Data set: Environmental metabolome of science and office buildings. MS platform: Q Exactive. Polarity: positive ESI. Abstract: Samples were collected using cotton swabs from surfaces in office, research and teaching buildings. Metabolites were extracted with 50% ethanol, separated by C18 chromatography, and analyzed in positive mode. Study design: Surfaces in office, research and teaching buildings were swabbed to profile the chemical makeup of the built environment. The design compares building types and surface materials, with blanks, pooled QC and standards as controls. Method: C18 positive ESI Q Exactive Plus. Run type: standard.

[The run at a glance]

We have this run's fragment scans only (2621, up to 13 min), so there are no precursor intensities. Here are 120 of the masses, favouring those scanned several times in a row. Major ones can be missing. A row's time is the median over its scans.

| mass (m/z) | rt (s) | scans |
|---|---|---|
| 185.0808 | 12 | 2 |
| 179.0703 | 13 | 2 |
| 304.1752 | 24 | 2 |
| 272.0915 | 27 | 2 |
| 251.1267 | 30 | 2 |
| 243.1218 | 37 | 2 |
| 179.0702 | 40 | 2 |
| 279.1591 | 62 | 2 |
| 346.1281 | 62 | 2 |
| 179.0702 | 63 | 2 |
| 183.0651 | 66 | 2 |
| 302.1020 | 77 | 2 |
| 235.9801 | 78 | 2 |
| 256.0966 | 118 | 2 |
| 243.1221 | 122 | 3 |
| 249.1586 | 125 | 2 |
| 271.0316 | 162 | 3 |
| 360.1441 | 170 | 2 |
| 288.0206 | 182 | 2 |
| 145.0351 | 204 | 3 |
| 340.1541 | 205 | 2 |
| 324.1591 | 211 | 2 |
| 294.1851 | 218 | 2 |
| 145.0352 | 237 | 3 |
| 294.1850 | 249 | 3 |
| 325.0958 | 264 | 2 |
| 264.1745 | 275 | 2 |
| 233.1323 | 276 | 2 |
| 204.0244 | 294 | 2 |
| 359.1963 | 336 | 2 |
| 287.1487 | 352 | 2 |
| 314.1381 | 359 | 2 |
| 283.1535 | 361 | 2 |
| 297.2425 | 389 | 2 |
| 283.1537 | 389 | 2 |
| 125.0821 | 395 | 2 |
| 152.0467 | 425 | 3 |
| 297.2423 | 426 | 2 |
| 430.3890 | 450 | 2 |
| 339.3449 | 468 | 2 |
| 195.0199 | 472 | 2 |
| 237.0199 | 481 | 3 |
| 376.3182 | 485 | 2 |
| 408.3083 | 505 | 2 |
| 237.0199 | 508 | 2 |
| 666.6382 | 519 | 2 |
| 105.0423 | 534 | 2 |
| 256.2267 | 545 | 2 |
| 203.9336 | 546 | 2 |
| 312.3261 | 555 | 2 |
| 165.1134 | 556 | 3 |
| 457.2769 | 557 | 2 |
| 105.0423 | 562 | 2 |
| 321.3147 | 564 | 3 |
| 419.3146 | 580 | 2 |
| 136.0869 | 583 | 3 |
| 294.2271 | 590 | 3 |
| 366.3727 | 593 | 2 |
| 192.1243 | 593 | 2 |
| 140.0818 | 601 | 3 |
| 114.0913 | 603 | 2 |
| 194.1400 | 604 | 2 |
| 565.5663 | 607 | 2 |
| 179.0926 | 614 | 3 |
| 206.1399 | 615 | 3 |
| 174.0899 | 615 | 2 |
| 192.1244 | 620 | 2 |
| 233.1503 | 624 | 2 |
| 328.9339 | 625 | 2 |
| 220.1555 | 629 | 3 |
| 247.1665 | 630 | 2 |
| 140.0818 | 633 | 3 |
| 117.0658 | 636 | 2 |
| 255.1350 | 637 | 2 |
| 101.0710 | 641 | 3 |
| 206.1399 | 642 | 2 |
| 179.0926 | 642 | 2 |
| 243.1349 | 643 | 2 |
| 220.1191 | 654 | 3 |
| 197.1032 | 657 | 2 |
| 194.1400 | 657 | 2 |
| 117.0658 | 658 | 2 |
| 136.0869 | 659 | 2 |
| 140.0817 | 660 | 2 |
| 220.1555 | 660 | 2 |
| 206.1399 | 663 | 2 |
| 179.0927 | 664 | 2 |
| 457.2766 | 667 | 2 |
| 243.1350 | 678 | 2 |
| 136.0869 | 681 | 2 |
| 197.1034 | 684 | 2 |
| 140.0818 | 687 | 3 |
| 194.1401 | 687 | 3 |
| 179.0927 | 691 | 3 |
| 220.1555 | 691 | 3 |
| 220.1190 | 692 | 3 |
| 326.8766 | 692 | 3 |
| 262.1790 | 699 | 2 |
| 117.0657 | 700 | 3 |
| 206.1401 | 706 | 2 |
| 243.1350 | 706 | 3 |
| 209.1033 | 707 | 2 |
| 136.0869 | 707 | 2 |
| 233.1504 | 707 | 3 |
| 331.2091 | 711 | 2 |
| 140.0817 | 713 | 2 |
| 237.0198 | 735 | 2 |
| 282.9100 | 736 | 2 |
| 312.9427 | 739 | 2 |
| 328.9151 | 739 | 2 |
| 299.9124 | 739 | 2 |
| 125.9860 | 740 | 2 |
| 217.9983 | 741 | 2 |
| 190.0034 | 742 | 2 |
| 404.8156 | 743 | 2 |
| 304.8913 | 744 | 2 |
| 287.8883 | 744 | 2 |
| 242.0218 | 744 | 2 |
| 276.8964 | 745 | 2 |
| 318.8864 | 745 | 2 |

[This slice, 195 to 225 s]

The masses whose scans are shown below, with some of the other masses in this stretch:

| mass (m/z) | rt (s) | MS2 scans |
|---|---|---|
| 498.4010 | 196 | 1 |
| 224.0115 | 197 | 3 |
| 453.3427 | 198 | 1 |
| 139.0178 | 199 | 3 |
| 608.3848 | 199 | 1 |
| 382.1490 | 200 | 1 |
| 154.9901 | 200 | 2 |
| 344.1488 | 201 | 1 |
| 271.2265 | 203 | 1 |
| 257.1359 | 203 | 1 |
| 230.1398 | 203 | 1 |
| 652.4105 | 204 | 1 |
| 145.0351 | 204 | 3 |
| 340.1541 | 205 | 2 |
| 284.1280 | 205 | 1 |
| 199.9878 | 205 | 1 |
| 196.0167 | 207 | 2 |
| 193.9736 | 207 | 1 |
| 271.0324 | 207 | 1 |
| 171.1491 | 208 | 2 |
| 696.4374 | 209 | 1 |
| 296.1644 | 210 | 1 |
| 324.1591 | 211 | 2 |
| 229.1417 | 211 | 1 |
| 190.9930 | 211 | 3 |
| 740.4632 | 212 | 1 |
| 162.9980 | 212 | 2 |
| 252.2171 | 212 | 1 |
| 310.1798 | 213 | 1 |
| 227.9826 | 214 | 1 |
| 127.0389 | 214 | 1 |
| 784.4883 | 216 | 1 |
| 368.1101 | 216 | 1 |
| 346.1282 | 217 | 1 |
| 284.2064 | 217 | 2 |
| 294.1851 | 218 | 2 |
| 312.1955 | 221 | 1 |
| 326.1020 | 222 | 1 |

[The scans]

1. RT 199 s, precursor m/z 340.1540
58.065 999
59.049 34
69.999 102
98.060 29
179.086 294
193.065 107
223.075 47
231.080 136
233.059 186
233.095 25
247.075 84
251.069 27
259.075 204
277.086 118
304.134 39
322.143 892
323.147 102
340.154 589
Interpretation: Ion formula C20H22NO4+; adduct and structure open. Estimated probability 0.97.
Assigned peaks: 340.154 C20H22NO4+ precursor; 322.143 C20H20NO3+ (H2O lost); 277.086 C18H13O3+; 259.075 C18H11O2+; 247.075 C17H11O2+; 231.080 C17H11O+; 223.075 C15H11O2+; 193.065 C14H9O+; 179.086 C14H11+; 58.065 C3H8N+

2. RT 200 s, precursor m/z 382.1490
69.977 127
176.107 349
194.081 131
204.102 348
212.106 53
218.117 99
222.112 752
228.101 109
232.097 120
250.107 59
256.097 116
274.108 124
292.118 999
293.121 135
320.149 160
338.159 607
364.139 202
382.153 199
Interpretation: Ion formula C18H24NO8+; adduct and structure open. Estimated probability 0.92.
Assigned peaks: 382.153 C18H24NO8+ precursor; 364.139 C18H22NO7+ (H2O lost); 338.159 C17H24NO6+ (CO2 lost); 320.149 C17H22NO5+ (CH2O3 lost); 292.118 C15H18NO5+ (C3H6O3 lost); 274.108 C15H16NO4+; 256.097 C15H14NO3+; 250.107 C13H16NO4+; 232.097 C13H14NO3+; 228.101 C14H14NO2+; 222.112 C12H16NO3+; 218.117 C13H16NO2+; 212.106 C14H14NO+; 204.102 C12H14NO2+; 194.081 C10H12NO3+; 176.107 C11H14NO+

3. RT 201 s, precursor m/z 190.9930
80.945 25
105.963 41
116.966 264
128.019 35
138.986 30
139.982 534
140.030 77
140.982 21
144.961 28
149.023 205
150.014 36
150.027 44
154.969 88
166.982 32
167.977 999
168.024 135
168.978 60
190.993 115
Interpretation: Likely inorganic or metal-containing ion. Estimated probability 0.80.

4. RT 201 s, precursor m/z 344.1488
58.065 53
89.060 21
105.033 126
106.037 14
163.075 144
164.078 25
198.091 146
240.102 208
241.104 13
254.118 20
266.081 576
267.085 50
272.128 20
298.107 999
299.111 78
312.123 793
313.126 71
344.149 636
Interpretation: Ion formula C19H22NO5+; adduct and structure open. Estimated probability 1.00.
Assigned peaks: 344.149 C19H22NO5+ precursor; 312.123 C18H18NO4+ (CH4O lost); 298.107 C17H16NO4+ (C2H6O lost); 266.081 C16H12NO3+; 240.102 C15H14NO2+; 198.091 C13H12NO+; 163.075 C10H11O2+; 105.033 C7H5O+; 58.065 C3H8N+

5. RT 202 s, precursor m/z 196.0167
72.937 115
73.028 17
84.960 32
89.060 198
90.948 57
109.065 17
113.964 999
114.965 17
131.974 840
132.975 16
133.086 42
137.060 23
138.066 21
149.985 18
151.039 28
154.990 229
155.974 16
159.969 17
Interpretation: Reads as iron adduct ion (FeC6H10N3O+). Estimated probability 0.73.

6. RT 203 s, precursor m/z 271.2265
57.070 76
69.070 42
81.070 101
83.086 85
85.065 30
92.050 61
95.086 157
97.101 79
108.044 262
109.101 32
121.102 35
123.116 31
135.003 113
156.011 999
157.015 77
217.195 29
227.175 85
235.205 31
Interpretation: Ion formula C16H31O3+; adduct and structure open. A better scan would help confirm this. Much of the strong signal is not assigned to this ion.

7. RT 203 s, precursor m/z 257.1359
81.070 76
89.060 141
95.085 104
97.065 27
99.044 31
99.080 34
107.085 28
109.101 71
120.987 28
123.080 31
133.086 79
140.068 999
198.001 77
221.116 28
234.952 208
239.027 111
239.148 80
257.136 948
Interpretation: Tentative composition C11H22NaO5+. Another ion of the same compound would help confirm this.

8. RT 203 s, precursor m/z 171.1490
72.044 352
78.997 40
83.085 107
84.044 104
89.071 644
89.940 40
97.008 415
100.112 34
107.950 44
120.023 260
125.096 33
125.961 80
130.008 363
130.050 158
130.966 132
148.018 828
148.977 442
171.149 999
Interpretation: Ion formula C9H19N2O+; adduct and structure open. A better scan would help confirm this. Much of the strong signal is not assigned to this ion.

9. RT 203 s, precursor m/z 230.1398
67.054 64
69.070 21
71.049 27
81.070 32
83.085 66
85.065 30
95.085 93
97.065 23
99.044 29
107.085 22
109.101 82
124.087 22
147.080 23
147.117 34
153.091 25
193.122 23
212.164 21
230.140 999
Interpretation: Low-mass fragments fit 124.087 C6H10N3+, 109.101 C8H13+, 107.085 C8H11+, 99.044 C5H7O2+, 95.085 C7H11+, 85.065 C5H9O+, 83.085 C6H11+, 81.070 C6H9+, 71.049 C4H7O+, 69.070 C5H9+, 67.054 C5H7+. Candidate ion formulas, none certain: C11H20NO4+, score 0.26; C12H16N5+, score 0.21. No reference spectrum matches.

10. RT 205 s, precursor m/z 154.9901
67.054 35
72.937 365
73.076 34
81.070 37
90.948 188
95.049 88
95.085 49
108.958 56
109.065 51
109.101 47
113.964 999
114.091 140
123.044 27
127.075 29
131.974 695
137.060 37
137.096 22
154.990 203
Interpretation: Likely inorganic or metal-containing ion. Estimated probability 0.80.

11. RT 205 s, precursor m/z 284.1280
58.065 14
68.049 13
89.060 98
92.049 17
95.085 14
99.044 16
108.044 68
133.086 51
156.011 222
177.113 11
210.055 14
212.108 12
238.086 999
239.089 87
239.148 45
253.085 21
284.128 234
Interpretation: Ion C17H18NO3+, likely [M+H]+ of C17H17NO3; structure open. Estimated probability 0.75.
Assigned peaks: 284.128 C17H18NO3+ precursor; 238.086 C15H12NO2+ (C2H6O lost); 108.044 C6H6NO+

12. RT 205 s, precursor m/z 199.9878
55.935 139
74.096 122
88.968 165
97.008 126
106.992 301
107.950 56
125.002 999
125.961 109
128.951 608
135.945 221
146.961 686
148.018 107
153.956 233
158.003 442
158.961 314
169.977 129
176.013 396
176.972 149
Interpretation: Reads as iron adduct ion (FeC5H8N2O3+). Estimated probability 0.95.

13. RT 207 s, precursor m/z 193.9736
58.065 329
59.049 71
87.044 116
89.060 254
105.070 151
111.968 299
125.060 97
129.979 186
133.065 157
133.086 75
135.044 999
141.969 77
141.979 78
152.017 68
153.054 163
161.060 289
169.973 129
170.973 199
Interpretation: No confident formula. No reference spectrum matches.

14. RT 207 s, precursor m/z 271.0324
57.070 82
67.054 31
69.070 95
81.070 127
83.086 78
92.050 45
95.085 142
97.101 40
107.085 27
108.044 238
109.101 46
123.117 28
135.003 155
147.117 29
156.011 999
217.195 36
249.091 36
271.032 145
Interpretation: Low-mass fragments fit 108.044 C6H6NO+, 69.070 C5H9+, 57.070 C4H9+. No confident formula. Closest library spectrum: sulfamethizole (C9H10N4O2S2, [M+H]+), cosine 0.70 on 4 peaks; too weak to name it.

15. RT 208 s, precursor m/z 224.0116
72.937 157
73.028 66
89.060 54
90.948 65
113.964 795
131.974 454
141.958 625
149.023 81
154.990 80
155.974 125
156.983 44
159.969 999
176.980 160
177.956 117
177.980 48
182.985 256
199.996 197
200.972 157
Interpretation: Likely inorganic or metal-containing ion. Estimated probability 0.80.

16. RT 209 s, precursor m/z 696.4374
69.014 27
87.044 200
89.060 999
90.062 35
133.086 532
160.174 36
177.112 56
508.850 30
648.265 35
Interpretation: [M+NH4]+ of C30H62O16, probably HO-PEG15-OH, OCCOCCOCCOCCOCCOCCOCCOCCOCCOCCOCCOCCOCCOCCOCCO. Estimated probability 0.88. Class: Organooxygen compounds.
Assigned peaks: 177.112 C8H17O4+ (*CCOCCOCCOCCO); 133.086 C6H13O3+ (*CCOCCOCCO); 89.060 C4H9O2+ (*CCOCCO); 87.044 C4H7O2+
Candidates for C30H62O16 [M+NH4]+, with the chance of each: HO-PEG15-OH, OCCOCCOCCOCCOCCOCCOCCOCCOCCOCCOCCOCCOCCOCCOCCO 0.88; none of these 0.12

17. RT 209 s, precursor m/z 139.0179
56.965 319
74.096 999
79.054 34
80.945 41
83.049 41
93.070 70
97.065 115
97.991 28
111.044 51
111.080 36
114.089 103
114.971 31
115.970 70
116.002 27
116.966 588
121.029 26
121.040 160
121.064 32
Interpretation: No confident formula. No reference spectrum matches.

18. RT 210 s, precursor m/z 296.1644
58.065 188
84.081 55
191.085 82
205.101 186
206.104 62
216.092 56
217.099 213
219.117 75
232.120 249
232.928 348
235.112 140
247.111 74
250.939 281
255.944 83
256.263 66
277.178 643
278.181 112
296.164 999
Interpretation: Losses from the precursor: C3H9NO2 to 205.101. Low-mass fragments fit 84.081 C5H10N+, 58.065 C3H8N+. No confident formula. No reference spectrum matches.

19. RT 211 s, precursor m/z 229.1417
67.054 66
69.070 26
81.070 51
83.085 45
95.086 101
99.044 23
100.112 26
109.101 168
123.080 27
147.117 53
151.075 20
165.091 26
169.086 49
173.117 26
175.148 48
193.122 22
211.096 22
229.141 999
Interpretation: Tentative composition C10H22NaO4+. This spectrum alone may not be enough to confirm it. Estimated probability 0.61.
Assigned peaks: 229.141 C10H22NaO4+ precursor; 173.117 C9H17O3+; 123.080 C8H11O+; 109.101 C8H13+; 99.044 C5H7O2+; 95.086 C7H11+; 83.085 C6H11+; 81.070 C6H9+; 69.070 C5H9+; 67.054 C5H7+

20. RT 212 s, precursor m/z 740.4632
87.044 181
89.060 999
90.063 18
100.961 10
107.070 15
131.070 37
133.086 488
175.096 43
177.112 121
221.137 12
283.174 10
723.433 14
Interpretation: [M+NH4]+ of C32H66O17, probably HO-PEG16-OH, OCCOCCOCCOCCOCCOCCOCCOCCOCCOCCOCCOCCOCCOCCOCCOCCO. Estimated probability 0.84. Class: Organooxygen compounds.
Assigned peaks: 177.112 C8H17O4+ (*CCOCCOCCOCCO); 175.096 C8H15O4+; 133.086 C6H13O3+ (*CCOCCOCCO); 89.060 C4H9O2+ (*CCOCCO); 87.044 C4H7O2+
Candidates for C32H66O17 [M+NH4]+, with the chance of each: HO-PEG16-OH, OCCOCCOCCOCCOCCOCCOCCOCCOCCOCCOCCOCCOCCOCCOCCOCCO 0.84; none of these 0.16

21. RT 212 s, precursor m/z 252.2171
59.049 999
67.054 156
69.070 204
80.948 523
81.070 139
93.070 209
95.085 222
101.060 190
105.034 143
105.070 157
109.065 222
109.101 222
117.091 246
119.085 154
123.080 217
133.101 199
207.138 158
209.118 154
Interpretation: Tentative composition C12H30NO4+. Estimated probability 0.59.
Assigned peaks: 133.101 C10H13+; 123.080 C8H11O+; 119.085 C9H11+; 117.091 C6H13O2+; 109.101 C8H13+; 109.065 C7H9O+; 105.070 C8H9+; 101.060 C5H9O2+; 95.085 C7H11+; 93.070 C7H9+; 81.070 C6H9+; 69.070 C5H9+; 67.054 C5H7+; 59.049 C3H7O+

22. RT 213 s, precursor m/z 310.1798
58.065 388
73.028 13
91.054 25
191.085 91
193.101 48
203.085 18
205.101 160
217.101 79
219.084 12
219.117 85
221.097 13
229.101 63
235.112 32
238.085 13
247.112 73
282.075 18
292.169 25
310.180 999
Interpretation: Ion formula C20H24NO2+; adduct and structure open. Estimated probability 1.00.
Assigned peaks: 310.180 C20H24NO2+ precursor; 292.169 C20H22NO+ (H2O lost); 247.112 C18H15O+; 235.112 C17H15O+ (C3H9NO lost); 229.101 C18H13+; 219.117 C17H15+ (C3H9NO2 lost); 217.101 C17H13+; 205.101 C16H13+; 193.101 C15H13+; 191.085 C15H11+; 91.054 C7H7+; 58.065 C3H8N+

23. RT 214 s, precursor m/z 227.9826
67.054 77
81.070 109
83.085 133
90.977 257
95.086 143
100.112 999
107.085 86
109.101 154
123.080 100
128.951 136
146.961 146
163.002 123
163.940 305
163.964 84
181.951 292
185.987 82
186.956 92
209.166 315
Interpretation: Reads as iron adduct ion (FeC6H8N2O4+). Estimated probability 0.81.

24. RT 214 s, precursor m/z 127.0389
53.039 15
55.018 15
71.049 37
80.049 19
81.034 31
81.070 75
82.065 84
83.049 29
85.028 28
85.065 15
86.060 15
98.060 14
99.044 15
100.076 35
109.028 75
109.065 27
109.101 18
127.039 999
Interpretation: Ion formula C6H7O3+; adduct and structure open.

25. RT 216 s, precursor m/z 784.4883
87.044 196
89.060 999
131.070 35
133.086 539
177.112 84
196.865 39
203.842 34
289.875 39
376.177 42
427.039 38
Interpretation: [M+NH4]+ of C34H70O18, probably HO-PEG17-OH, OCCOCCOCCOCCOCCOCCOCCOCCOCCOCCOCCOCCOCCOCCOCCOCCOCCO. Estimated probability 0.87. Class: Organooxygen compounds.
Assigned peaks: 177.112 C8H17O4+ (*CCOCCOCCOCCO); 133.086 C6H13O3+ (*CCOCCOCCO); 89.060 C4H9O2+ (*CCOCCO); 87.044 C4H7O2+
Candidates for C34H70O18 [M+NH4]+, with the chance of each: HO-PEG17-OH, OCCOCCOCCOCCOCCOCCOCCOCCOCCOCCOCCOCCOCCOCCOCCOCCOCCO 0.87; none of these 0.13

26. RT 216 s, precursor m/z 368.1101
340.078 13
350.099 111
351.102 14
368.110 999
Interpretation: Tentative composition C18H19NNaO6+. A better scan would help confirm this. Estimated probability 0.77.
Assigned peaks: 368.110 C18H19NNaO6+ precursor; 350.099 C18H17NNaO5+ (H2O lost); 340.078 C16H15NNaO6+ (C2H4 lost)

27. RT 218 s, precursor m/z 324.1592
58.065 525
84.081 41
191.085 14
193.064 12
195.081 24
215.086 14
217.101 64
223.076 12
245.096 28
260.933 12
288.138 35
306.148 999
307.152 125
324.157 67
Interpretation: Ion C20H22NO3+, likely [M+H]+ of C20H21NO3; structure open. Estimated probability 0.87.
Assigned peaks: 324.157 C20H22NO3+ precursor; 306.148 C20H20NO2+ (H2O lost); 217.101 C17H13+; 84.081 C5H10N+; 58.065 C3H8N+

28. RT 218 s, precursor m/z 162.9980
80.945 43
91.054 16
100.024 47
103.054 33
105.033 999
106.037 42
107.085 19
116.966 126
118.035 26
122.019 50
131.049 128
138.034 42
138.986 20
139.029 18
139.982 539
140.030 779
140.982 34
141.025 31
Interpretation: Likely inorganic or metal-containing ion. A better scan would help confirm this. Estimated probability 0.78.

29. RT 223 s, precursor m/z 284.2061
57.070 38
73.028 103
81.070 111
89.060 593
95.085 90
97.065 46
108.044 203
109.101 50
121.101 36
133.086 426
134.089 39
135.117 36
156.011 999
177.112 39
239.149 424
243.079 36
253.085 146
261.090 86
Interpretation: Tentative composition C12H30NO6+. Estimated probability 0.86.
Assigned peaks: 239.149 C10H23O6+ (C2H7N lost); 133.086 C6H13O3+; 109.101 C8H13+; 97.065 C6H9O+; 95.085 C7H11+; 89.060 C4H9O2+; 81.070 C6H9+; 73.028 C3H5O2+

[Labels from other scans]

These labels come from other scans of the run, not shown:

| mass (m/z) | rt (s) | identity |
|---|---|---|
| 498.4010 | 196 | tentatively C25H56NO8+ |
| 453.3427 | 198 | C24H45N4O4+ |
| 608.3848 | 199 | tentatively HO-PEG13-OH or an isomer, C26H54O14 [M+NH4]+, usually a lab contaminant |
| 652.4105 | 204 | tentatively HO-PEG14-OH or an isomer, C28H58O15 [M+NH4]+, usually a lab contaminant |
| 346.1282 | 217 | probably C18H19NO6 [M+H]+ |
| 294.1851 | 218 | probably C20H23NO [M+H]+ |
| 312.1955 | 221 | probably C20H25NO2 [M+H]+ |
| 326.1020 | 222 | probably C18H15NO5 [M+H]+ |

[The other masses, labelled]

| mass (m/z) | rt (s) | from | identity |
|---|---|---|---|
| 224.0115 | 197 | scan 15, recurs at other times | probably an inorganic or metal-containing ion (perhaps background, or a peak's tail) |
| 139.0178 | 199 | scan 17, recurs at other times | unknown (perhaps background, or a peak's tail) |
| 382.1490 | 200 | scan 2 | C18H24NO8+ |
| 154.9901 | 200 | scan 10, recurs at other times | probably an inorganic or metal-containing ion (perhaps background, or a peak's tail) |
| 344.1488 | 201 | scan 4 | C19H22NO5+ |
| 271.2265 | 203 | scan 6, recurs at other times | probably C16H31O3+ (the spectrum may be mixed) (perhaps background, or a peak's tail) |
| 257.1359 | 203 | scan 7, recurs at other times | tentatively C11H22NaO5+ (perhaps background, or a peak's tail) |
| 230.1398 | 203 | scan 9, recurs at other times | unknown (perhaps background, or a peak's tail) |
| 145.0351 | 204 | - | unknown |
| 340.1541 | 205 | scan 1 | C20H22NO4+ |
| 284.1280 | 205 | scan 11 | probably C17H17NO3 [M+H]+ |
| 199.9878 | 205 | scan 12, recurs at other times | probably an iron adduct ion (perhaps background, or a peak's tail) |
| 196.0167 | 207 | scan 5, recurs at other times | probably an iron adduct ion (perhaps background, or a peak's tail) |
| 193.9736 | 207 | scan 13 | unknown |
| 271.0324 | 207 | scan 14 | unknown |
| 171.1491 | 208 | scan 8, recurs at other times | probably C9H19N2O+ (the spectrum may be mixed) (perhaps background, or a peak's tail) |
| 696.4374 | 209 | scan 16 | likely HO-PEG15-OH, C30H62O16 [M+NH4]+, usually a lab contaminant |
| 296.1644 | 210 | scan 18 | unknown |
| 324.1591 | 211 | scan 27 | probably C20H21NO3 [M+H]+ |
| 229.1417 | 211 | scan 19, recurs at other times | tentatively C10H22NaO4+ (perhaps background, or a peak's tail) |
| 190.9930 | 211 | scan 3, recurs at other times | probably an inorganic or metal-containing ion (perhaps background, or a peak's tail) |
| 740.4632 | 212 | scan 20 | likely HO-PEG16-OH, C32H66O17 [M+NH4]+, usually a lab contaminant |
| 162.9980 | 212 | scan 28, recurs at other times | probably an inorganic or metal-containing ion (perhaps background, or a peak's tail) |
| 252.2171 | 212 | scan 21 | tentatively C12H30NO4+ |
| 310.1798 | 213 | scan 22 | C20H24NO2+ |
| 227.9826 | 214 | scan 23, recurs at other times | probably an iron adduct ion (perhaps background, or a peak's tail) |
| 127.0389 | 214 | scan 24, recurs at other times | probably C6H7O3+ (perhaps background, or a peak's tail) |
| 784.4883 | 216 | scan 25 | likely HO-PEG17-OH, C34H70O18 [M+NH4]+, usually a lab contaminant |
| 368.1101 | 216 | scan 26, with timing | probably [M+Na]+ of the molecule that gives 346.1282 (C18H19NO6) |
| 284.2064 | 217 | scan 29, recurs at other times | tentatively C12H30NO6+ (perhaps background, or a peak's tail) |

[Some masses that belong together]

- At 217 s, 2 masses probably come from one molecule, C18H19NO6: 346.1282 [M+H]+ and 368.1101 [M+Na]+.